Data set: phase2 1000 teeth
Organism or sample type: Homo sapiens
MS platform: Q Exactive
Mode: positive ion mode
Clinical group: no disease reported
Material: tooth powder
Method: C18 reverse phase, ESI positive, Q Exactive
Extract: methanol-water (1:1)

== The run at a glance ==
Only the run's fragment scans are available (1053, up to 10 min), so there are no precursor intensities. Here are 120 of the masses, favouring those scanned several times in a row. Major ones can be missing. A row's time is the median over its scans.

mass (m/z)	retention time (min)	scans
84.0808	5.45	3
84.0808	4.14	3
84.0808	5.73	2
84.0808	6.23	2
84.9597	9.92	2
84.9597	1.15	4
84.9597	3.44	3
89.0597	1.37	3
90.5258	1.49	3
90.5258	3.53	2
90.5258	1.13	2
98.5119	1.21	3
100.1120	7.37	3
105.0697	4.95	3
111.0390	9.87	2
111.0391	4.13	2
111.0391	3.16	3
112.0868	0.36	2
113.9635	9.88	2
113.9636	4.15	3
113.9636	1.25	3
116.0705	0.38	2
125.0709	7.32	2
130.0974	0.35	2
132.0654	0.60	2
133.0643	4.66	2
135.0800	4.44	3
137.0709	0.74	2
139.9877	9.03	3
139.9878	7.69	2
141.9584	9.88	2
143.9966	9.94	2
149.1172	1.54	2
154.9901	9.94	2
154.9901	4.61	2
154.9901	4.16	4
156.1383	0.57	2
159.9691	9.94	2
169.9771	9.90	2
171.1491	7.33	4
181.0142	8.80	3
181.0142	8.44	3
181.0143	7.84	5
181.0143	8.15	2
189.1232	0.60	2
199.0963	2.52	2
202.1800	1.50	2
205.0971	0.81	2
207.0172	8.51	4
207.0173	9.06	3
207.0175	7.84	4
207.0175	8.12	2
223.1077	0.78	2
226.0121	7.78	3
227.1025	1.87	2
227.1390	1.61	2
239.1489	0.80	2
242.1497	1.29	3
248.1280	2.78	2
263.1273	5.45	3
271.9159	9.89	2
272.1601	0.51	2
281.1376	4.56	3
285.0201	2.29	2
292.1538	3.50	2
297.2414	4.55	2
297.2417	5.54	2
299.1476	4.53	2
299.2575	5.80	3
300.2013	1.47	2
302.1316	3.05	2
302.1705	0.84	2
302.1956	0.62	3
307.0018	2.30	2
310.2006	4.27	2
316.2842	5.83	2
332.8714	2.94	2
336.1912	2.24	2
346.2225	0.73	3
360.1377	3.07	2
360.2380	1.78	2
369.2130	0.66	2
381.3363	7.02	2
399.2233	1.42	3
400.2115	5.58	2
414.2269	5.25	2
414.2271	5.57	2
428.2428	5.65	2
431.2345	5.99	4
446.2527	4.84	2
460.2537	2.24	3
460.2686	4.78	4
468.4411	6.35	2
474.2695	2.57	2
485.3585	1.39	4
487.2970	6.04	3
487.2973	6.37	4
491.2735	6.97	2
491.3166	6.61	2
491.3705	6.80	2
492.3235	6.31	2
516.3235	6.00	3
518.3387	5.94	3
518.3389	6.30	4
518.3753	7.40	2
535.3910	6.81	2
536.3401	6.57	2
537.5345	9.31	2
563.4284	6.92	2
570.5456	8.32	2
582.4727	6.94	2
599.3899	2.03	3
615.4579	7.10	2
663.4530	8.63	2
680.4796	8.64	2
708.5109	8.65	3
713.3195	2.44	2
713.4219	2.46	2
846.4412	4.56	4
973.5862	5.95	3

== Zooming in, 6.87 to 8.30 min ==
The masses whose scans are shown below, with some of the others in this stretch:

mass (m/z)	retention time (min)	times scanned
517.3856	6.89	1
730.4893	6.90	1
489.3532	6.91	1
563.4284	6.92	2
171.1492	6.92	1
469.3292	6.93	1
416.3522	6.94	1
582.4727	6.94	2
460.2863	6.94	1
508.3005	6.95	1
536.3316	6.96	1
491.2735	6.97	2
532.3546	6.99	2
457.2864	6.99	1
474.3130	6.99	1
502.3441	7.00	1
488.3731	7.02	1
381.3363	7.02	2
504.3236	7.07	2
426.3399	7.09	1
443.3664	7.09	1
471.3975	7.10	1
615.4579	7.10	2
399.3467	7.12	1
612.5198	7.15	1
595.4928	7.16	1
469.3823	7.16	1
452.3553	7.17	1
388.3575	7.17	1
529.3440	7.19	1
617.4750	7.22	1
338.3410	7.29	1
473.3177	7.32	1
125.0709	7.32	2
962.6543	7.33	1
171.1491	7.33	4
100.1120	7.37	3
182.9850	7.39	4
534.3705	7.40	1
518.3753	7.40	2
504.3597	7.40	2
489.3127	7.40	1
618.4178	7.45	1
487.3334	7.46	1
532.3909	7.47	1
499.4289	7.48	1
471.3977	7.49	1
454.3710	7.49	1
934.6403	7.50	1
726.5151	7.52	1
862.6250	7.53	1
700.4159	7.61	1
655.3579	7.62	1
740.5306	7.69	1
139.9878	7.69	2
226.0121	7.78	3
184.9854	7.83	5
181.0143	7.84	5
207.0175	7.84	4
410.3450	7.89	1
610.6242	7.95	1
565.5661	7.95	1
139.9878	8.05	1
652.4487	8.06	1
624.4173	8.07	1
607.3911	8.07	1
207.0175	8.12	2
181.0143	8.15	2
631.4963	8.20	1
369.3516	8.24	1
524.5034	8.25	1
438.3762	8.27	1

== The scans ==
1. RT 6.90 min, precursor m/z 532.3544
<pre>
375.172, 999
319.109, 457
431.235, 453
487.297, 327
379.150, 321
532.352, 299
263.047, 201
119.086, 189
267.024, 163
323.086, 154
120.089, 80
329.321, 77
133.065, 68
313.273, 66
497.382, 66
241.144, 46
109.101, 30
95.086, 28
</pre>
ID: Losses from the precursor: C2H7N to 487.297. Small ions: 119.086 C9H11+. Tentative formulas, best first: C31H51NO4P+ 0.11.

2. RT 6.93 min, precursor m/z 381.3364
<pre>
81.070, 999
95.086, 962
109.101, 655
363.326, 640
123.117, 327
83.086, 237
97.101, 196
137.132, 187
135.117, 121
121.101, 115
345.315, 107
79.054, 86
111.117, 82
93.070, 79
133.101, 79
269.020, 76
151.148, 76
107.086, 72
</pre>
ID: Tentatively the lipid FA 24:1;O2 (C24H46O4, [M+H-H2O]+).
Fragment ions:
- 363.326: C24H43O2+ (loss of H2O)
- 345.315: C24H41O+ (loss of 2 H2O)
- 151.148: C11H19+
- 137.132: C10H17+
- 135.117: C10H15+
- 133.101: C10H13+
- 123.117: C9H15+
- 121.101: C9H13+
- 111.117: C8H15+
- 109.101: C8H13+
- 107.086: C8H11+
- 97.101: C7H13+
- 95.086: C7H11+
- 93.070: C7H9+
- 83.086: C6H11+
- 81.070: C6H9+
- 79.054: C6H7+

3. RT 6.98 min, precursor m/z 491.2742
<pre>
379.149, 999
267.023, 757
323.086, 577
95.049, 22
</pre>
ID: Tentative formulas, best first: C26H39N2O7+ 0.51. If C26H39N2O7+: assigned ions: 379.149 C18H23N2O7+, 323.086 C14H15N2O7+, 267.023 C10H7N2O7+.

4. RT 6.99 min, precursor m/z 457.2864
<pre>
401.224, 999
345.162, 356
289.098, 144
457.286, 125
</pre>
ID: Likely formula C28H41O3P ([M+H]+, ion C28H42O3P+).
Chance of each structure for C28H41O3P [M+H]+:
- 27% CC(C)(C)c1cc(C(C)(C)C)c2op(O)oc3c(C(C)(C)C)cc(C(C)(C)C)cc3c2c1
- 73% none of these
Fragment ions:
- 457.286: C28H42O3P+ (precursor)
- 401.224: C24H34O3P+ (loss of C4H8)
- 345.162: C20H26O3P+
- 289.098: C16H18O3P+

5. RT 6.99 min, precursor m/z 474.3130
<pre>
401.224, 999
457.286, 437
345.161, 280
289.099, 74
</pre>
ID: Elutes with scan 4, and together they fit one molecule, C28H41O3P, as [M+H]+ there and [M+NH4]+ here. That would make the ion C28H45NO3P+.
Fragment ions:
- 457.286: C28H42O3P+ (loss of NH3)
- 401.224: C24H34O3P+ (loss of C4H11N)
- 345.161: C20H26O3P+
- 289.099: C16H18O3P+

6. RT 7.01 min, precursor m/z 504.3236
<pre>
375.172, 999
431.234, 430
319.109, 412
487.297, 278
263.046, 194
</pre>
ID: Tentatively CC(C)(C)c1cc2c(c(C(C)(C)C)c1)OP(=O)(O)Oc1c(cc(C(C)(C)C)cc1C(C)(C)C)C2 (C29H43O4P, [M+NH4]+).
Chance of each structure for C29H43O4P [M+NH4]+:
- 63% CC(C)(C)c1cc2c(c(C(C)(C)C)c1)OP(=O)(O)Oc1c(cc(C(C)(C)C)cc1C(C)(C)C)C2
- 37% none of these
Fragment ions:
- 487.297: C29H44O4P+ (loss of NH3)
- 431.234: C25H36O4P+ (loss of C4H11N)
- 375.172: C21H28O4P+
- 319.109: C17H20O4P+
- 263.046: C13H12O4P+

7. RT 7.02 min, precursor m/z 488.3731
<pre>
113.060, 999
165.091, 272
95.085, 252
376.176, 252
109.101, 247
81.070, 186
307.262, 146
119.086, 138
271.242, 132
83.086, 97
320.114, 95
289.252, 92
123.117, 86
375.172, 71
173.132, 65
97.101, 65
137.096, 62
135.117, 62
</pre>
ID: Likely formula C30H46O4 ([M+NH4]+, ion C30H50NO4+).
Fragment ions:
- 307.262: C20H35O2+
- 289.252: C20H33O+
- 271.242: C20H31+
- 173.132: C13H17+
- 165.091: C10H13O2+
- 137.096: C9H13O+
- 135.117: C10H15+
- 123.117: C9H15+
- 119.086: C9H11+
- 113.060: C6H9O2+
- 109.101: C8H13+
- 97.101: C7H13+
- 95.085: C7H11+
- 83.086: C6H11+
- 81.070: C6H9+

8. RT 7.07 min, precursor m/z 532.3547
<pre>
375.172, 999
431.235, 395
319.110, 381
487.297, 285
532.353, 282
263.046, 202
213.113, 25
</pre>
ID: Losses from the precursor: C2H7N to 487.297. Tentative formulas, best first: C31H51NO4P+ 0.90. Top candidate: [M+H]+ of C31H50NO4P. If C31H51NO4P+: fragments: 487.297 C29H44O4P+, 431.235 C25H36O4P+, 375.172 C21H28O4P+, 319.110 C17H20O4P+, 263.046 C13H12O4P+.

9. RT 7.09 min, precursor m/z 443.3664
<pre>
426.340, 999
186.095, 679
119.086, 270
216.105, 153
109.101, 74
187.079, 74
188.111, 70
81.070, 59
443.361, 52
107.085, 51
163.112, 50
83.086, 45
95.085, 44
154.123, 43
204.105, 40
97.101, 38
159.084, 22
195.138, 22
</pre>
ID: Losses from the precursor: NH3 to 426.340. Tentative formulas, best first: C25H51N2O2S+ 0.65. Top candidate: [M+H]+ of C25H50N2O2S. If C25H51N2O2S+: assigned ions: 426.340 C25H48NO2S+, 216.105 C10H18NO2S+, 204.105 C9H18NO2S+, 188.111 C9H18NOS+, 187.079 C9H15O2S+, 186.095 C9H16NOS+, 163.112 C11H15O+, 154.123 C9H16NO+, 119.086 C9H11+, 109.101 C8H13+, 107.085 C8H11+, 95.085 C7H11+, 83.086 C6H11+, 81.070 C6H9+.

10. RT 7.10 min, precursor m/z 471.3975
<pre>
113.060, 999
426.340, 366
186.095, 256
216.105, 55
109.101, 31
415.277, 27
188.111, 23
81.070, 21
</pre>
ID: Losses from the precursor: C2H7N to 426.340. Small ions: 113.060 C6H9O2+. Tentative formulas, best first: C27H55N2O2S+ 0.10.

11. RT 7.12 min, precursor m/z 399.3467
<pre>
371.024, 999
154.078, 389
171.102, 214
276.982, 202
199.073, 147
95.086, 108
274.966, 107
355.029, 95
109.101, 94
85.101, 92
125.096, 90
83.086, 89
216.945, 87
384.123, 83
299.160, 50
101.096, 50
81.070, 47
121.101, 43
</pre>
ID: Likely formula C24H46O4 ([M+H]+, ion C24H47O4+).

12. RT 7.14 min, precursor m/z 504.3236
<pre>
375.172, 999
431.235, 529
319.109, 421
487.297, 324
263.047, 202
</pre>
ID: Tentatively CC(C)(C)c1cc2c(c(C(C)(C)C)c1)OP(=O)(O)Oc1c(cc(C(C)(C)C)cc1C(C)(C)C)C2 (C29H43O4P, [M+NH4]+).
Chance of each structure for C29H43O4P [M+NH4]+:
- 63% CC(C)(C)c1cc2c(c(C(C)(C)C)c1)OP(=O)(O)Oc1c(cc(C(C)(C)C)cc1C(C)(C)C)C2
- 37% none of these
Fragment ions:
- 487.297: C29H44O4P+ (loss of NH3)
- 431.235: C25H36O4P+ (loss of C4H11N)
- 375.172: C21H28O4P+
- 319.109: C17H20O4P+
- 263.047: C13H12O4P+

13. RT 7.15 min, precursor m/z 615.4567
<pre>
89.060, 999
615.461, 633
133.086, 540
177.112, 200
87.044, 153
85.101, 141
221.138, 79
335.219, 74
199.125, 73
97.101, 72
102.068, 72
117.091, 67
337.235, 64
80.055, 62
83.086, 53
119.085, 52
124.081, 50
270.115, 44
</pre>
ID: Tentative composition C36H64NaO6+. A better scan would help confirm this.
Fragment ions:
- 615.461: C36H64NaO6+ (precursor)
- 337.235: C18H34NaO4+
- 335.219: C18H32NaO4+
- 119.085: C9H11+
- 117.091: C6H13O2+
- 97.101: C7H13+
- 87.044: C4H7O2+
- 85.101: C6H13+
- 83.086: C6H11+

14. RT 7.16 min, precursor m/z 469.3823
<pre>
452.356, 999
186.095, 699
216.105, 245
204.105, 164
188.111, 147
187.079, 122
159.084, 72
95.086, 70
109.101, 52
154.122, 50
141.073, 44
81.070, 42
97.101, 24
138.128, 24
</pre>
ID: Precursor ion composition C27H53N2O2S+; no structure assigned.
Fragment ions:
- 452.356: C27H50NO2S+ (loss of NH3)
- 216.105: C10H18NO2S+
- 204.105: C9H18NO2S+
- 188.111: C9H18NOS+
- 187.079: C9H15O2S+
- 186.095: C9H16NOS+
- 159.084: C8H15OS+
- 154.122: C9H16NO+
- 141.073: C8H13S+
- 109.101: C8H13+
- 95.086: C7H11+
- 81.070: C6H9+

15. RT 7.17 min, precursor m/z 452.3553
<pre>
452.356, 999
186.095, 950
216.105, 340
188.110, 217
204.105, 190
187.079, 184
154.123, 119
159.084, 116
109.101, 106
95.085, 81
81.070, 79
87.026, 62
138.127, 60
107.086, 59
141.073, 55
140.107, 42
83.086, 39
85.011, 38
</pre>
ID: Tentative formulas, best first: C27H50NO2S+ 0.89. Top candidate: [M+H]+ of C27H49NO2S. If C27H50NO2S+: assigned product ions: 216.105 C10H18NO2S+, 204.105 C9H18NO2S+, 188.110 C9H18NOS+, 187.079 C9H15O2S+, 186.095 C9H16NOS+, 159.084 C8H15OS+, 154.123 C9H16NO+, 141.073 C8H13S+, 140.107 C8H14NO+, 138.127 C9H16N+, 109.101 C8H13+, 107.086 C8H11+, 95.085 C7H11+, 87.026 C4H7S+, 85.011 C4H5S+, 83.086 C6H11+, 81.070 C6H9+.

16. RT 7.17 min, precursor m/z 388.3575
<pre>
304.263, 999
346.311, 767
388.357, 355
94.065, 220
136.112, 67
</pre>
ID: Tentatively N-[2,6-di(propan-2-yl)phenyl]tetradecanamide, CCCCCCCCCCCCCC(=O)Nc1c(C(C)C)cccc1C(C)C or a related isomer (C26H45NO, [M+H]+). Likely class: Benzene and substituted derivatives.
Fragment ions:
- 388.357: C26H46NO+ (precursor)
- 346.311: C23H40NO+ (loss of C3H6)
- 304.263: C20H34NO+ (loss of C6H12)
- 136.112: C9H14N+
- 94.065: C6H8N+

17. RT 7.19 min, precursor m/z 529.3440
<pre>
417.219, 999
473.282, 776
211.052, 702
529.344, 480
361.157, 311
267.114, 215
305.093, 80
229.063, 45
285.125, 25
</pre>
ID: Tentative composition C32H50O4P+.
Fragment ions:
- 529.344: C32H50O4P+ (precursor)
- 473.282: C28H42O4P+ (loss of C4H8)
- 417.219: C24H34O4P+
- 361.157: C20H26O4P+
- 305.093: C16H18O4P+
- 267.114: C14H20O3P+
- 229.063: C10H14O4P+
- 211.052: C10H12O3P+

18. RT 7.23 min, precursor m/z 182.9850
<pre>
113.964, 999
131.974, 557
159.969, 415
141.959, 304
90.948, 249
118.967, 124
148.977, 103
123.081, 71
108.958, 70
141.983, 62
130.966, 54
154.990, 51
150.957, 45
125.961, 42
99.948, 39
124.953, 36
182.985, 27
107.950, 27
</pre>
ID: Reads as inorganic or metal-containing ion.

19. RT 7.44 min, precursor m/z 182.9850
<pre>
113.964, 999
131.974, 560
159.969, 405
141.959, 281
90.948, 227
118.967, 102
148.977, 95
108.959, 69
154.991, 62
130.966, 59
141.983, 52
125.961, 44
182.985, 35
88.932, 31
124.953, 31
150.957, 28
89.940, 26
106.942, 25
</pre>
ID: Probably not a sample metabolite as such: iron adduct ion, FeC5H7N2O2+.

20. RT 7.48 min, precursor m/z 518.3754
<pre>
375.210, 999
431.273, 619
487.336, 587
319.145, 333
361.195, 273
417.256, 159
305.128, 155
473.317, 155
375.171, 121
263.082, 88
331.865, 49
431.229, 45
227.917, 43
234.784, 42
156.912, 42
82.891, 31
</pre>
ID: Losses from the precursor: C2H7N to 473.317. Tentative formulas, best first: C31H53NO3P+ 0.21.

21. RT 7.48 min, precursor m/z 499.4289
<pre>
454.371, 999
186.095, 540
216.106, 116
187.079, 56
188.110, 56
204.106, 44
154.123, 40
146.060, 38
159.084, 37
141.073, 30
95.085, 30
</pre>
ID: Losses from the precursor: C2H7N to 454.371. Tentative formulas, best first: C29H59N2O2S+ 0.46.

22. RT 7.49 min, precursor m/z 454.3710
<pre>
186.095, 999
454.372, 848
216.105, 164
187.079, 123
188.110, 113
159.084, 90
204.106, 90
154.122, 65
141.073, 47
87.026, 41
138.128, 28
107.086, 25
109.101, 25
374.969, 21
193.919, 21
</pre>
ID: Tentative formulas, best first: C27H52NO2S+ 0.45.

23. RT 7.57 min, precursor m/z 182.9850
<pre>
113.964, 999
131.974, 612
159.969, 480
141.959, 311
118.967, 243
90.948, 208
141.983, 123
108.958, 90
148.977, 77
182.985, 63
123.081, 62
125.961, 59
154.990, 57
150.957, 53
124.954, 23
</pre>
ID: Reads as inorganic or metal-containing ion.

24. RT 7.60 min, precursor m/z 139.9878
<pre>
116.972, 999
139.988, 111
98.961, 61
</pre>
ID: Reads as inorganic or metal-containing ion. A better scan would help confirm this.

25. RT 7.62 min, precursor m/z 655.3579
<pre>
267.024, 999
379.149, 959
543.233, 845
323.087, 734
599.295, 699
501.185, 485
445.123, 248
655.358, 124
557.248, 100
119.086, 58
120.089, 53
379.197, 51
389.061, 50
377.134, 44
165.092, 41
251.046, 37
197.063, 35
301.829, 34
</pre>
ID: Losses from the precursor: C4H8 to 599.295. Small ions: 119.086 C9H11+. Tentative formulas, best first: C36H51N2O9+ 0.10.

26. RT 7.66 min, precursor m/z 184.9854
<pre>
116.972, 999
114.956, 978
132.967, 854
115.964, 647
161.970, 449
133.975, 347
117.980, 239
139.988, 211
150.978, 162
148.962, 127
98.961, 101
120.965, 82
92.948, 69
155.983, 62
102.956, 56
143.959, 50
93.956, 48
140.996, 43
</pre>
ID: Reads as inorganic or metal-containing ion.

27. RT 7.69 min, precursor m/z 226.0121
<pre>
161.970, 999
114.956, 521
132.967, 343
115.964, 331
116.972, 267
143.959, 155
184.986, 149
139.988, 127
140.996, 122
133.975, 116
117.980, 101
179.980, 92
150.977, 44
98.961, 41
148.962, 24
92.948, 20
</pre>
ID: Reads as inorganic or metal-containing ion.

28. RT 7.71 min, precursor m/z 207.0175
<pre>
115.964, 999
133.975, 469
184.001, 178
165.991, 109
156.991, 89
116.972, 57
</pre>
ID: Reads as inorganic or metal-containing ion. A better scan would help confirm this.

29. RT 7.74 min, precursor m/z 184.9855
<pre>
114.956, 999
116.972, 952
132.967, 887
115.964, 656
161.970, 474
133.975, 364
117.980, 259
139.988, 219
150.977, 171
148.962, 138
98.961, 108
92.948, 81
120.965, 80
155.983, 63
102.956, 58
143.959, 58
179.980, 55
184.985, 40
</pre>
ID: Reads as inorganic or metal-containing ion.

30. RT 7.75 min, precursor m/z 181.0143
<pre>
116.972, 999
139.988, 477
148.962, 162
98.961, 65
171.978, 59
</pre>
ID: Reads as inorganic or metal-containing ion.

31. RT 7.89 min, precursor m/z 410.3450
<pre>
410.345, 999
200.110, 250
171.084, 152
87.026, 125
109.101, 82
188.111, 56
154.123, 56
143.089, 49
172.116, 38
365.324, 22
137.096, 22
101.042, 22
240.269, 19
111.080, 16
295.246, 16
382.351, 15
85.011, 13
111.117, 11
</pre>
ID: Level 4: C25H47NOS | [M+H]+.
Fragment ions:
- 410.345: C25H48NOS+ (precursor)
- 382.351: C24H48NS+ (loss of CO)
- 365.324: C24H45S+ (loss of CH3NO)
- 295.246: C19H35S+
- 240.269: C16H34N+
- 200.110: C10H18NOS+
- 188.111: C9H18NOS+
- 172.116: C9H18NS+
- 171.084: C9H15OS+
- 154.123: C9H16NO+
- 143.089: C8H15S+
- 137.096: C9H13O+
- 111.117: C8H15+
- 111.080: C7H11O+
- 109.101: C8H13+
- 101.042: C5H9S+
- 87.026: C4H7S+
- 85.011: C4H5S+

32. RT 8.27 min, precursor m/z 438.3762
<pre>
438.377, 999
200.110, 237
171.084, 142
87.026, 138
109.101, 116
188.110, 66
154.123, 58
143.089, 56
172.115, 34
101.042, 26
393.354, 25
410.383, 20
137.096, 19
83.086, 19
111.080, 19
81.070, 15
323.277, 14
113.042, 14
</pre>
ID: Losses from the precursor: CH3NO to 393.354. Tentative formulas, best first: C27H52NOS+ 0.90. Top candidate: [M+H]+ of C27H51NOS. If C27H52NOS+: assigned product ions: 410.383 C26H52NS+, 393.354 C26H49S+, 323.277 C21H39S+, 200.110 C10H18NOS+, 188.110 C9H18NOS+, 172.115 C9H18NS+, 171.084 C9H15OS+, 154.123 C9H16NO+, 143.089 C8H15S+, 137.096 C9H13O+, 113.042 C6H9S+, 111.080 C7H11O+, 109.101 C8H13+, 101.042 C5H9S+, 87.026 C4H7S+, 83.086 C6H11+, 81.070 C6H9+.

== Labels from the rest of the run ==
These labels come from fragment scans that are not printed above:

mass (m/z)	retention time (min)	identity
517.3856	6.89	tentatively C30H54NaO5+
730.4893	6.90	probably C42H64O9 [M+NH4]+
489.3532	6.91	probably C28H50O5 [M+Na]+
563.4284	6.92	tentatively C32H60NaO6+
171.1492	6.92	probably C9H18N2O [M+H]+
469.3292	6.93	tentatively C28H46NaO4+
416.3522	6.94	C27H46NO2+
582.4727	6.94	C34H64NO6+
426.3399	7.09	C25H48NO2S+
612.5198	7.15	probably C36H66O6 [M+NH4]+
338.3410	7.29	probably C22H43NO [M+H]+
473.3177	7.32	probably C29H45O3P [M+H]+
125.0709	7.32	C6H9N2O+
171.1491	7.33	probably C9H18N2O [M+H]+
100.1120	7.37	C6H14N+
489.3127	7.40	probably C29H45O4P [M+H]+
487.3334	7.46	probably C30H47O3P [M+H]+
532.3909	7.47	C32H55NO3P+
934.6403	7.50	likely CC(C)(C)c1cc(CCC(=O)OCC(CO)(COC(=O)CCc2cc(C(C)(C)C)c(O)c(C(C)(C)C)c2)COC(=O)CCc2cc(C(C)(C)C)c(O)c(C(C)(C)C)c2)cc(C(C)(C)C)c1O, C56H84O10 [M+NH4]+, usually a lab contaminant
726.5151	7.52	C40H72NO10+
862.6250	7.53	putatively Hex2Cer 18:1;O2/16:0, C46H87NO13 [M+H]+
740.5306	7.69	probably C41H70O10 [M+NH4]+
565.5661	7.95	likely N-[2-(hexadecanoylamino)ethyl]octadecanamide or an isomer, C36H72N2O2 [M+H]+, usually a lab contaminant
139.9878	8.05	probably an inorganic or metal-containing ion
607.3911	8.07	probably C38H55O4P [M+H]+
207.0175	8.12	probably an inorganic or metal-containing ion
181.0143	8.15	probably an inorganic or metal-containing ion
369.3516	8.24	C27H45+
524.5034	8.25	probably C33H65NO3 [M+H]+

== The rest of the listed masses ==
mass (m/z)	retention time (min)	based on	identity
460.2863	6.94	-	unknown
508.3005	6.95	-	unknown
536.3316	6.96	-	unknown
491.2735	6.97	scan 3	unknown
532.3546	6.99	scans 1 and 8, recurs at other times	unknown (perhaps background, or a peak's tail)
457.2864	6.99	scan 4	probably C28H41O3P [M+H]+
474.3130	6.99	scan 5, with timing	probably [M+NH4]+ of the molecule that gives 457.2864 (C28H41O3P)
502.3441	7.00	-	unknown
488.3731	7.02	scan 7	probably C30H46O4 [M+NH4]+
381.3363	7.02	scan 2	tentatively FA 24:1;O2, C24H46O4 [M+H-H2O]+
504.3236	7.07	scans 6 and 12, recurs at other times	tentatively CC(C)(C)c1cc2c(c(C(C)(C)C)c1)OP(=O)(O)Oc1c(cc(C(C)(C)C)cc1C(C)(C)C)C2, C29H43O4P [M+NH4]+, usually a lab contaminant (perhaps background, or a peak's tail)
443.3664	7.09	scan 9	unknown
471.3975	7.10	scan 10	unknown
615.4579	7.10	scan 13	tentatively C36H64NaO6+
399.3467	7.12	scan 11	probably C24H46O4 [M+H]+
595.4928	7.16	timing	probably [M+H]+ of the molecule that gives 612.5198 (C36H66O6)
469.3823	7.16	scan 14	C27H53N2O2S+
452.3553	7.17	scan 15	unknown
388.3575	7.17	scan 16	tentatively N-[2,6-di(propan-2-yl)phenyl]tetradecanamide or an isomer, C26H45NO [M+H]+
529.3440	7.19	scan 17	tentatively C32H50O4P+
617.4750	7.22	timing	probably [M+Na]+ of the molecule that gives 612.5198 (C36H66O6)
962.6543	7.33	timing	probably [2M+NH4]+ of the molecule that gives 473.3177 (C29H45O3P)
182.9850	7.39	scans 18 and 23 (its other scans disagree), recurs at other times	probably an inorganic or metal-containing ion (perhaps background, or a peak's tail)
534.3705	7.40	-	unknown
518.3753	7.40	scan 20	unknown
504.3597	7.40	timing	probably [M+NH4]+ of the molecule that gives 487.3334 (C30H47O3P)
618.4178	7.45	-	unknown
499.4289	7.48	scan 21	unknown
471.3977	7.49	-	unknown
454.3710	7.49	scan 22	unknown
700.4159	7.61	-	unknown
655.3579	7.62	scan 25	unknown
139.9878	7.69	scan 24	probably an inorganic or metal-containing ion
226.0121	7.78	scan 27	probably an inorganic or metal-containing ion
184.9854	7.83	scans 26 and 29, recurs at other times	probably an inorganic or metal-containing ion (perhaps background, or a peak's tail)
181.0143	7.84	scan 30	probably an inorganic or metal-containing ion
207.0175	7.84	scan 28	probably an inorganic or metal-containing ion
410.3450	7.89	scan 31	probably C25H47NOS [M+H]+
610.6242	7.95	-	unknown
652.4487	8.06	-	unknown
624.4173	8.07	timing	probably [M+NH4]+ of the molecule that gives 607.3911 (C38H55O4P)
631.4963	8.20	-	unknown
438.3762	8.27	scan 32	unknown

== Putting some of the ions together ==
- At 6.99 min, 2 masses probably come from one molecule, C28H41O3P: 457.2864 [M+H]+ and 474.3130 [M+NH4]+.
- At 7.15 min, 3 masses probably come from one molecule, C36H66O6: 612.5198 [M+NH4]+, 595.4928 [M+H]+ and 617.4750 [M+Na]+.
- At 7.32 min, 2 masses probably come from one molecule, C29H45O3P: 473.3177 [M+H]+ and 962.6543 [2M+NH4]+.
- At 7.46 min, 2 masses probably come from one molecule, C30H47O3P: 487.3334 [M+H]+ and 504.3597 [M+NH4]+.
- At 8.07 min, 2 masses probably come from one molecule, C38H55O4P: 607.3911 [M+H]+ and 624.4173 [M+NH4]+.